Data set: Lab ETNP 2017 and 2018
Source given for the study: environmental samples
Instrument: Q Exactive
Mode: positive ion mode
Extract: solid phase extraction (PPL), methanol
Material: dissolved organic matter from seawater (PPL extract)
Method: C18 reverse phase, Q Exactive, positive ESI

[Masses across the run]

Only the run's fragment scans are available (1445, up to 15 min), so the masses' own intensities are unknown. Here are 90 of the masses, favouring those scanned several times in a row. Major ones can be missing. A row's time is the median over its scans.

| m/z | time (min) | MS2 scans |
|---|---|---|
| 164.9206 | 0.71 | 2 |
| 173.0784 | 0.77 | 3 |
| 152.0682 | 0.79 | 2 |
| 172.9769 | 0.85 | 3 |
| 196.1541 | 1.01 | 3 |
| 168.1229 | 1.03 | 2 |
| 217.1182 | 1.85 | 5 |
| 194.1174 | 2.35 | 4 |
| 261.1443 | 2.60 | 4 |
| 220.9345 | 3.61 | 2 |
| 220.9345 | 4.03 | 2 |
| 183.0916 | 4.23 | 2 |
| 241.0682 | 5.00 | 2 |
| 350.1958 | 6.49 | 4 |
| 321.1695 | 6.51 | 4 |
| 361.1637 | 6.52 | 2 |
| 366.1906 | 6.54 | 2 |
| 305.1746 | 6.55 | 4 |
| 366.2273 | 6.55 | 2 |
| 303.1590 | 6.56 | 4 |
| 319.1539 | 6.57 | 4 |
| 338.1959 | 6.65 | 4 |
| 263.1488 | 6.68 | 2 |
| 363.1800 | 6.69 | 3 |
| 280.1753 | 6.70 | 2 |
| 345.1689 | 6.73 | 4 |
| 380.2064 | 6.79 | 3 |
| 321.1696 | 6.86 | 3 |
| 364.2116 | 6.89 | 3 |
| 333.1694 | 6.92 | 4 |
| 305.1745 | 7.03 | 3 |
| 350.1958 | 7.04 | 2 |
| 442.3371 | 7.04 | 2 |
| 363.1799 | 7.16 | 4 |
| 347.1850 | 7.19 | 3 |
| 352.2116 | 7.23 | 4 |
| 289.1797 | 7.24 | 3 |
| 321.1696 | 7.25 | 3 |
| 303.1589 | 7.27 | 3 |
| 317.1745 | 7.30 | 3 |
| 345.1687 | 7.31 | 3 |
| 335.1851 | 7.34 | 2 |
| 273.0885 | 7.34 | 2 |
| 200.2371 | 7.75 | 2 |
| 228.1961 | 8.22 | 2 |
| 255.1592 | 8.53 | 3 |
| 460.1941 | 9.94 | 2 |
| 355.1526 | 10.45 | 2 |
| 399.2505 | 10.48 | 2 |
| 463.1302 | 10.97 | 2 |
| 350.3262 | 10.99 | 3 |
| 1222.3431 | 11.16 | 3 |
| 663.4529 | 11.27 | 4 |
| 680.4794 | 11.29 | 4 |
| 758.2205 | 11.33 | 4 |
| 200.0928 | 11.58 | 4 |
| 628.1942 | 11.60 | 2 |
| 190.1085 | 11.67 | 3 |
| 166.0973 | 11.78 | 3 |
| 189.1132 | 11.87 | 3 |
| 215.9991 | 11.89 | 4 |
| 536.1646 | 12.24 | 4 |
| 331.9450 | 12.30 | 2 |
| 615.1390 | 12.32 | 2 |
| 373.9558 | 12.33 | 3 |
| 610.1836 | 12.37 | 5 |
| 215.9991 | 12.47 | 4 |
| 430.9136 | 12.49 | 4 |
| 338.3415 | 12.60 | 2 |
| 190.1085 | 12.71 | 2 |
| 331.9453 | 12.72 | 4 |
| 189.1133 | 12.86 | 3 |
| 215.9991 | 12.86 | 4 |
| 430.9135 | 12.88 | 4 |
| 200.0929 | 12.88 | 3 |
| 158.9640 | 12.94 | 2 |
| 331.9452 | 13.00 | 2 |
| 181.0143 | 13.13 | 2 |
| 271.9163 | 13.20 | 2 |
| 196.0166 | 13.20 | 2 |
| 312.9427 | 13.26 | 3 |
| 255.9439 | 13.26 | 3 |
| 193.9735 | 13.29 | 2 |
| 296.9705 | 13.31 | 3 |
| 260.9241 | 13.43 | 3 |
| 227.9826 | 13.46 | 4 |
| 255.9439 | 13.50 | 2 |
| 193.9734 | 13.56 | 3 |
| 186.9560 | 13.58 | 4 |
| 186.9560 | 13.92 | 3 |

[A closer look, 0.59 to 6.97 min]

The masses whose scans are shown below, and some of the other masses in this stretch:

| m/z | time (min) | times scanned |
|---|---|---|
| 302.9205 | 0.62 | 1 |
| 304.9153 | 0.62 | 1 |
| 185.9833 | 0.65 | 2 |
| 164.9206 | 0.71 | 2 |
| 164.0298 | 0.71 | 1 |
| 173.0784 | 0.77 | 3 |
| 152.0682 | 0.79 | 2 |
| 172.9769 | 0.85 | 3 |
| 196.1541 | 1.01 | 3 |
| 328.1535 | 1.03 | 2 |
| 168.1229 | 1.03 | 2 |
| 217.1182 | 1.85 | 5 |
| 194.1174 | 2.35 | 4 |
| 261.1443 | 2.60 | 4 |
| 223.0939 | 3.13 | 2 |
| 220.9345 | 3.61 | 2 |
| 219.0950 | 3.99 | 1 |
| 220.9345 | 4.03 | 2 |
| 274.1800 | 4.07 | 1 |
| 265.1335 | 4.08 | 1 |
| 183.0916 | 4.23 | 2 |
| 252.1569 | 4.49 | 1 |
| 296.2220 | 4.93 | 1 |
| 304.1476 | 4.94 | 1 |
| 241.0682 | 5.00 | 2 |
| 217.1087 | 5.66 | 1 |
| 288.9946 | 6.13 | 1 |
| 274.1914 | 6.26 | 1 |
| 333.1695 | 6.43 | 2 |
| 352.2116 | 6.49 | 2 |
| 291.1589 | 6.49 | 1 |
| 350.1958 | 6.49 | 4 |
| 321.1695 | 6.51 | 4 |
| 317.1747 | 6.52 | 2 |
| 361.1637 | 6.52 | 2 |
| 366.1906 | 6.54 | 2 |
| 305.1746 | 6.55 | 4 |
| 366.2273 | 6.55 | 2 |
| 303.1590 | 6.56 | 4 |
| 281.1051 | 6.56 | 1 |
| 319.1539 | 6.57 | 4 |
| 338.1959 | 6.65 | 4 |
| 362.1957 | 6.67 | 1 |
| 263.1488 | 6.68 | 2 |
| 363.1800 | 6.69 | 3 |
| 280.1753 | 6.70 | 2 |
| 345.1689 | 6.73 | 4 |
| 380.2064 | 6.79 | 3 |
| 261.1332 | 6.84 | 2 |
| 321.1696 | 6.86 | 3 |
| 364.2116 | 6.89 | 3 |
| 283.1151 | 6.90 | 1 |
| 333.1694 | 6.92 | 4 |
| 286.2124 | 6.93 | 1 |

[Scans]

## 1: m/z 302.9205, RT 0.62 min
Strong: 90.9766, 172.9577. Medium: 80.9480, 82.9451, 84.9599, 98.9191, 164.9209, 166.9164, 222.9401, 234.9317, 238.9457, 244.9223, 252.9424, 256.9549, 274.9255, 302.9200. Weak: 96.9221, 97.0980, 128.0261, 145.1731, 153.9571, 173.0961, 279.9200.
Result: Reads as inorganic or metal-containing ion. Confidence 0.65.

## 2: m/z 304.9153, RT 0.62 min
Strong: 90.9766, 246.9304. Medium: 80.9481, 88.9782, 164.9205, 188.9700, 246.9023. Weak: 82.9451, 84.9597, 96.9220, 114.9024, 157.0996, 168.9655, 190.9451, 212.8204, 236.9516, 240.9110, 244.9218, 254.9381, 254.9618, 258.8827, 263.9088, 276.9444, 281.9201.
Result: Reads as inorganic or metal-containing ion. Confidence 0.65.

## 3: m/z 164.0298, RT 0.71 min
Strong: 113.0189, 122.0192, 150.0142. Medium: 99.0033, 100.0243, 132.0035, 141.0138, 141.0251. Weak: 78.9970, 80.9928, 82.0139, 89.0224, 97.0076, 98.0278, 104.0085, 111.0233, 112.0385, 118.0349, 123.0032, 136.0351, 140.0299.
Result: Neutral losses: CH4O to 132.0035, C2H2O to 122.0192.

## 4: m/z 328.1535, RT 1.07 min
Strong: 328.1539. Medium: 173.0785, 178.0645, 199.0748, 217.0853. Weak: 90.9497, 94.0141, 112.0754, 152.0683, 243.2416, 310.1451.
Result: Level 4: C19H21NO4 | [M+H]+.
Annotated peaks: 328.1539 = C19H22NO4+ (precursor); 217.0853 = C13H13O3+; 199.0748 = C13H11O2+; 178.0645 = C13H8N+; 112.0754 = C6H10NO+; 94.0141 = CH4NO4+

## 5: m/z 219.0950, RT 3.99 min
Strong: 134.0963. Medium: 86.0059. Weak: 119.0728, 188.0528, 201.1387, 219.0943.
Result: [M+H]+ of C12H14N2S, probably N-methyl-2-phenyl-1-(1,3-thiazol-2-yl)ethanamine, CNC(Cc1ccccc1)c1nccs1. Confidence 0.77. Likely class: Benzene and substituted derivatives.
Annotated peaks: 219.0943 = C12H15N2S+ (precursor); 188.0528 = C11H10NS+ (loss of CH5N); 134.0963 = C9H12N+ (loss of C3H3NS); 86.0059 = C3H4NS+
Possible structures for C12H14N2S [M+H]+ (probability): N-methyl-2-phenyl-1-(1,3-thiazol-2-yl)ethanamine, CNC(Cc1ccccc1)c1nccs1 (0.77); not listed (0.23)

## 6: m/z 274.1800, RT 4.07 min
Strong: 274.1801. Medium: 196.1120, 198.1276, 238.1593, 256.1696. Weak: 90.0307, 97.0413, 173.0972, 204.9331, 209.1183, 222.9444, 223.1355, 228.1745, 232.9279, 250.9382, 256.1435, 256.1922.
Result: Ion C17H24NO2+, likely [M+H]+ of C17H23NO2; structure open. Confidence 0.71.
Annotated peaks: 274.1801 = C17H24NO2+ (precursor); 256.1696 = C17H22NO+ (loss of H2O); 238.1593 = C17H20N+ (loss of 2 H2O); 198.1276 = C14H16N+ (loss of C3H8O2); 196.1120 = C14H14N+

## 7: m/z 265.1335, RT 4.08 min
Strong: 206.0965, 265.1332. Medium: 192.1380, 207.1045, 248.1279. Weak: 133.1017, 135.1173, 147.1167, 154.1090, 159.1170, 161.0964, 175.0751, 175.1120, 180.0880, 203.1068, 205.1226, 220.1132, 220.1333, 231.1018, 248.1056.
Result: Composition C17H17N2O+; not identified further. Confidence 0.98.
Annotated peaks: 265.1332 = C17H17N2O+ (precursor); 206.0965 = C15H12N+ (loss of C2H5NO)

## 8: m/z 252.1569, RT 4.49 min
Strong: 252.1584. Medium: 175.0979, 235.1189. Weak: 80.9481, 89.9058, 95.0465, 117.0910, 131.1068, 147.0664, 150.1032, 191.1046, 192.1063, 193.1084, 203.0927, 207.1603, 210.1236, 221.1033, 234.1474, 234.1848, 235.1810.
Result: Best ion formula, uncertain: C12H23NNaO3+. Another ion of the same compound would help confirm this.

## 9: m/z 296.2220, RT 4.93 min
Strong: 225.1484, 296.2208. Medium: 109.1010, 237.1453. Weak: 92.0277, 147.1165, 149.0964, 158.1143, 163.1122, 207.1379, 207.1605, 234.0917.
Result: Best ion formula, uncertain: C17H30NO3+. Confidence 0.74.
Annotated peaks: 296.2208 = C17H30NO3+ (precursor); 225.1484 = C13H21O3+ (loss of C4H9N); 207.1379 = C13H19O2+ (loss of C4H11NO); 163.1122 = C11H15O+; 149.0964 = C10H13O+; 147.1165 = C11H15+; 109.1010 = C8H13+

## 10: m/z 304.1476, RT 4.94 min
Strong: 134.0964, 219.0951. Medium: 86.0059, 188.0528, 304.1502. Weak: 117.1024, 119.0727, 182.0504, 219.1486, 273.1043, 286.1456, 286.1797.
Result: Ion C16H22N3OS+, likely [M+H]+ of C16H21N3OS; structure open. Confidence 0.95.
Annotated peaks: 304.1502 = C16H22N3OS+ (precursor); 219.0951 = C12H15N2S+ (loss of C4H7NO); 188.0528 = C11H10NS+; 134.0964 = C9H12N+; 86.0059 = C3H4NS+
Possible structures for C16H21N3OS [M+H]+ (probability): CNC(C)C(=O)N(C)C(Cc1ccccc1)c1nccs1 (in silico) (0.11); not listed (0.89)

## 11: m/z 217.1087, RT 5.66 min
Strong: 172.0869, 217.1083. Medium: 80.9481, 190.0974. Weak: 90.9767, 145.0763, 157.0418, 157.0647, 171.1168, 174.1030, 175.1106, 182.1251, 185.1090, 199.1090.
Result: Ion C11H13N4O+, likely [M+H]+ of C11H12N4O; structure open. Confidence 0.93.
Annotated peaks: 217.1083 = C11H13N4O+ (precursor); 190.0974 = C10H12N3O+ (loss of HCN); 172.0869 = C10H10N3+ (loss of CH3NO)

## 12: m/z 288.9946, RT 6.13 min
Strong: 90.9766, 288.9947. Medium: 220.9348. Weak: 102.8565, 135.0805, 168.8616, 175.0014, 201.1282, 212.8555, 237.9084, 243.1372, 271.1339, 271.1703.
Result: Reads as inorganic or metal-containing ion. Confidence 0.65.

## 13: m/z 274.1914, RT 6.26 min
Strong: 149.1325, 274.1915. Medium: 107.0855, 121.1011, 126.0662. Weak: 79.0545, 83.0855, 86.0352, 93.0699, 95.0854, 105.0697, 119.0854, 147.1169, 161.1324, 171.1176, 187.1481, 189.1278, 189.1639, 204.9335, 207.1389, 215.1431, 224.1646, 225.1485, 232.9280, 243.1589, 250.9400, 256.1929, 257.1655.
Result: Ion C16H24N3O+, likely [M+H]+ of C16H23N3O; structure open. Confidence 0.84.
Annotated peaks: 274.1915 = C16H24N3O+ (precursor); 215.1431 = C15H19O+ (loss of CH5N3); 189.1639 = C14H21+ (loss of C2H3N3O); 187.1481 = C14H19+ (loss of C2H5N3O); 149.1325 = C11H17+; 126.0662 = C5H8N3O+; 121.1011 = C9H13+; 107.0855 = C8H11+; 93.0699 = C7H9+

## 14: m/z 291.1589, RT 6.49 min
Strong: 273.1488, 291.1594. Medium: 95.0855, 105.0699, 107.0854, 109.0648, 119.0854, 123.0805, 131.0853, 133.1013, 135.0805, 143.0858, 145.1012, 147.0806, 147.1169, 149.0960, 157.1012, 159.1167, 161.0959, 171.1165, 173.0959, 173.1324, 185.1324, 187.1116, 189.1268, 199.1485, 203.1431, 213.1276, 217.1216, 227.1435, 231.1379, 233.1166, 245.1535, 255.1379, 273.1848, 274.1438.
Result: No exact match. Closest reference: parthenolide, C=C1C(=O)OC2C1CCC(C)=CCCC1(C)OC21 ([M+H]+ 249.1485), shifted by +42.0106 (+C2H2O). Formula C17H22O4, [M+H]+. The formula is firmer than the structure.
Annotated peaks: 291.1594 = C17H23O4+ (precursor); 273.1488 = C17H21O3+ (loss of H2O); 255.1379 = C17H19O2+ (loss of 2 H2O); 245.1535 = C16H21O2+ (loss of CH2O2); 233.1166 = C14H17O3+ (loss of C3H6O); 231.1379 = C15H19O2+ (loss of C2H4O2); 227.1435 = C16H19O+ (loss of CH2O2 + H2O); 217.1216 = C14H17O2+ (loss of C3H6O2); 213.1276 = C15H17O+ (loss of C2H6O3); 203.1431 = C14H19O+ (loss of C3H4O3); 189.1268 = C13H17O+; 187.1116 = C13H15O+; 185.1324 = C14H17+; 173.0959 = C12H13O+; 171.1165 = C13H15+; 161.0959 = C11H13O+; 159.1167 = C12H15+; 157.1012 = C12H13+; 149.0960 = C10H13O+; 147.1169 = C11H15+; 147.0806 = C10H11O+; 145.1012 = C11H13+; 143.0858 = C11H11+; 135.0805 = C9H11O+; 133.1013 = C10H13+; 131.0853 = C10H11+; 123.0805 = C8H11O+; 119.0854 = C9H11+; 109.0648 = C7H9O+; 107.0854 = C8H11+; 105.0699 = C8H9+; 95.0855 = C7H11+

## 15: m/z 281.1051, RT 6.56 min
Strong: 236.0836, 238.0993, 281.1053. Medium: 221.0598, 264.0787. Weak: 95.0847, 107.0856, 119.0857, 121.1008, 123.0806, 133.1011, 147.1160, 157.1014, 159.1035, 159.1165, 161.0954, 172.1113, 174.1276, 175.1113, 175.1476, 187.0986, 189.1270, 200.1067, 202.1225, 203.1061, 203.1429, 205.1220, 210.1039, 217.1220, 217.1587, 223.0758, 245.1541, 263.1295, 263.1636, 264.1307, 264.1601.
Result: Best ion formula, uncertain: C14H18ClN2O2+. Confidence 0.78.
Annotated peaks: 281.1053 = C14H18ClN2O2+ (precursor); 264.0787 = C14H15ClNO2+ (loss of NH3); 238.0993 = C13H17ClNO+ (loss of HNCO); 236.0836 = C13H15ClNO+ (loss of CH3NO); 202.1225 = C13H16NO+ (loss of CH2ClNO)

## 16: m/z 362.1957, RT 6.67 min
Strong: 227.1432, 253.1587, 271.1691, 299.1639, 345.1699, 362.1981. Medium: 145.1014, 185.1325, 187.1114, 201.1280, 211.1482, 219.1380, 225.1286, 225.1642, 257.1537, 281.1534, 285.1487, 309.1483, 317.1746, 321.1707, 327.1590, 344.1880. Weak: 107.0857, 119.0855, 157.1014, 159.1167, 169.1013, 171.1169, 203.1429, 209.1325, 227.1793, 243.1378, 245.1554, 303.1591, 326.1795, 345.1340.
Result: Composition C20H28NO5+; not identified further. Confidence 1.00.
Annotated peaks: 362.1981 = C20H28NO5+ (precursor); 345.1699 = C20H25O5+ (loss of NH3); 327.1590 = C20H23O4+ (loss of H2O + NH3); 321.1707 = C18H25O5+ (loss of C2H3N); 317.1746 = C19H25O4+ (loss of CH3NO); 309.1483 = C20H21O3+ (loss of 2 H2O + NH3); 303.1591 = C18H23O4+ (loss of C2H5NO); 299.1639 = C19H23O3+ (loss of CH5NO2); 285.1487 = C18H21O3+ (loss of C2H7NO2); 281.1534 = C19H21O2+; 271.1691 = C18H23O2+ (loss of C2H5NO3); 257.1537 = C17H21O2+; 253.1587 = C18H21O+; 243.1378 = C16H19O2+; 227.1793 = C17H23+; 227.1432 = C16H19O+; 225.1642 = C17H21+; 219.1380 = C14H19O2+; 211.1482 = C16H19+; 209.1325 = C16H17+; 203.1429 = C14H19O+; 201.1280 = C14H17O+; 187.1114 = C13H15O+; 185.1325 = C14H17+; 171.1169 = C13H15+; 169.1013 = C13H13+; 159.1167 = C12H15+; 157.1014 = C12H13+; 145.1014 = C11H13+; 119.0855 = C9H11+; 107.0857 = C8H11+

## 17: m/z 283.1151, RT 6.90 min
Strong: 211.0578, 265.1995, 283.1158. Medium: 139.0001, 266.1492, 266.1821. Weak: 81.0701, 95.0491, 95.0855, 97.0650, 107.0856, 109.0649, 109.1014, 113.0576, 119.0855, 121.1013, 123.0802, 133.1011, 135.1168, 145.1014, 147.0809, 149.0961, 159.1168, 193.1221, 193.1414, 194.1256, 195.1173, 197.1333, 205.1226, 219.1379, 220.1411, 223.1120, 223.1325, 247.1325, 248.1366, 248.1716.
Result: Ion C12H20NaO6+, likely [M+Na]+ of C12H20O6; structure open. Confidence 0.98.
Annotated peaks: 283.1158 = C12H20NaO6+ (precursor); 211.0578 = C8H12NaO5+ (loss of C4H8O); 149.0961 = C10H13O+; 147.0809 = C10H11O+; 145.1014 = C11H13+; 139.0001 = C4H4NaO4+; 135.1168 = C10H15+; 133.1011 = C10H13+; 123.0802 = C8H11O+; 121.1013 = C9H13+; 119.0855 = C9H11+; 113.0576 = C4H10NaO2+; 109.1014 = C8H13+; 109.0649 = C7H9O+; 107.0856 = C8H11+; 97.0650 = C6H9O+; 95.0855 = C7H11+; 95.0491 = C6H7O+; 81.0701 = C6H9+

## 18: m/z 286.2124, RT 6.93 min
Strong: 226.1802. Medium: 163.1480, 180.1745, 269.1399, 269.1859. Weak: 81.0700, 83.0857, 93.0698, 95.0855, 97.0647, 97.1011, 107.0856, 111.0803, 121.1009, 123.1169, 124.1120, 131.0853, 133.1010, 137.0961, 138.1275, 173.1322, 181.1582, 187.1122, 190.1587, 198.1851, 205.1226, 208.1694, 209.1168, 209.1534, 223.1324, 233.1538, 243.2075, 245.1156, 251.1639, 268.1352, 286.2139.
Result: Ion C14H28N3O3+, likely [M+H]+ of C14H27N3O3; structure open. Confidence 0.90.
Annotated peaks: 286.2139 = C14H28N3O3+ (precursor); 269.1859 = C14H25N2O3+ (loss of NH3); 226.1802 = C13H24NO2+ (loss of CH4N2O); 208.1694 = C13H22NO+ (loss of CH6N2O2); 198.1851 = C12H24NO+ (loss of C2H4N2O2); 180.1745 = C12H22N+; 163.1480 = C12H19+; 121.1009 = C9H13+; 95.0855 = C7H11+; 83.0857 = C6H11+; 81.0700 = C6H9+

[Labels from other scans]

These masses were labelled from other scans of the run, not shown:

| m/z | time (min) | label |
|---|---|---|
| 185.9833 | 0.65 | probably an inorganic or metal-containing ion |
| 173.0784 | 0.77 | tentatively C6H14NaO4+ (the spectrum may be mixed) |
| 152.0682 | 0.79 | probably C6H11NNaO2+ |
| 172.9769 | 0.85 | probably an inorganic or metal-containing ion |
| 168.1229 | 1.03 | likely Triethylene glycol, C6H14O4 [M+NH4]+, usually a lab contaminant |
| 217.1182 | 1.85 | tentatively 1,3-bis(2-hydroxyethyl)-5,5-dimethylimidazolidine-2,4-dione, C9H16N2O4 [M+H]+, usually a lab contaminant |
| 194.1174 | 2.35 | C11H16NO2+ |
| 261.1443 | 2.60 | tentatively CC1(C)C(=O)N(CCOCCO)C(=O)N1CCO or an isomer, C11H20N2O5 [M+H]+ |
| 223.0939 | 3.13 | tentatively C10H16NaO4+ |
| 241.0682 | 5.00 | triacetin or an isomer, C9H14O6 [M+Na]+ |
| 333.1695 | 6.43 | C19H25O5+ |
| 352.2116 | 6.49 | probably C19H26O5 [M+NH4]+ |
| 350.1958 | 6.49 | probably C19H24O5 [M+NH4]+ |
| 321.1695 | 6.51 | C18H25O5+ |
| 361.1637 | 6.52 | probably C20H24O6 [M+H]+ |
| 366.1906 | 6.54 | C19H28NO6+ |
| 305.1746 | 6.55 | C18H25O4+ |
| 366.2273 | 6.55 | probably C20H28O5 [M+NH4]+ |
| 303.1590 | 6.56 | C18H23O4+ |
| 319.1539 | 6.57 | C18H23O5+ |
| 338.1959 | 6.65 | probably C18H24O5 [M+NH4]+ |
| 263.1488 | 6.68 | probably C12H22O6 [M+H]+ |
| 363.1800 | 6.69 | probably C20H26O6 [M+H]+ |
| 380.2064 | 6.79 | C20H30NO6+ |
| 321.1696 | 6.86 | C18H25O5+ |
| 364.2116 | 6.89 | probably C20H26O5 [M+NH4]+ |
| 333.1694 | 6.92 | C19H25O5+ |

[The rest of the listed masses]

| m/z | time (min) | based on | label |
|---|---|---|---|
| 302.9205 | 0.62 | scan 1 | probably an inorganic or metal-containing ion |
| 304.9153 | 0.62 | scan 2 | probably an inorganic or metal-containing ion |
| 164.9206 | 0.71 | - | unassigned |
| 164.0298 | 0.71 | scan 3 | unassigned |
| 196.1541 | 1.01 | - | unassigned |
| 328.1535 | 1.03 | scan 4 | probably C19H21NO4 [M+H]+ |
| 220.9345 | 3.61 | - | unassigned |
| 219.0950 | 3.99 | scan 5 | likely N-methyl-2-phenyl-1-(1,3-thiazol-2-yl)ethanamine, C12H14N2S [M+H]+ |
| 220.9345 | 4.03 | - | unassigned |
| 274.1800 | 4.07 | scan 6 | probably C17H23NO2 [M+H]+ |
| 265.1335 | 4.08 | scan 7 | C17H17N2O+ |
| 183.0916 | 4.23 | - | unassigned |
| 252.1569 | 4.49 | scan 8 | tentatively C12H23NNaO3+ |
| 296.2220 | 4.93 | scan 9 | tentatively C17H30NO3+ |
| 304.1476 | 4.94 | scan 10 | probably C16H21N3OS [M+H]+ |
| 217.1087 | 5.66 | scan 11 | probably C11H12N4O [M+H]+ |
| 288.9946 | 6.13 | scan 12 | probably an inorganic or metal-containing ion |
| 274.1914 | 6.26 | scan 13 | probably C16H23N3O [M+H]+ |
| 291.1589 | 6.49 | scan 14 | probably C17H22O4 [M+H]+ |
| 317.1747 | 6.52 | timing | probably [M+H-H2O]+ of the molecule that gives 352.2116 (C19H26O5) |
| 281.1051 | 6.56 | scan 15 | tentatively C14H18ClN2O2+ |
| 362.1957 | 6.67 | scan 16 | C20H28NO5+ |
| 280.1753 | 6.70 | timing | probably [M+NH4]+ of the molecule that gives 263.1488 (C12H22O6) |
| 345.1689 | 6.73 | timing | probably [M+H-H2O]+ of the molecule that gives 363.1800 (C20H26O6) |
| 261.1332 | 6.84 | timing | probably [M+H]+ of the molecule that gives 283.1151 (C12H20O6) |
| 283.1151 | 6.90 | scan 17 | probably C12H20O6 [M+Na]+ |
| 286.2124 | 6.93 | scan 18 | probably C14H27N3O3 [M+H]+ |

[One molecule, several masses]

- At 6.49 min, 2 masses probably come from one molecule, C19H26O5: 352.2116 [M+NH4]+ and 317.1747 [M+H-H2O]+.
- At 6.68 min, 2 masses probably come from one molecule, C12H22O6: 263.1488 [M+H]+ and 280.1753 [M+NH4]+.
- At 6.69 min, 2 masses probably come from one molecule, C20H26O6: 363.1800 [M+H]+ and 345.1689 [M+H-H2O]+.
- At 6.90 min, 2 masses probably come from one molecule, C12H20O6: 283.1151 [M+Na]+ and 261.1332 [M+H]+.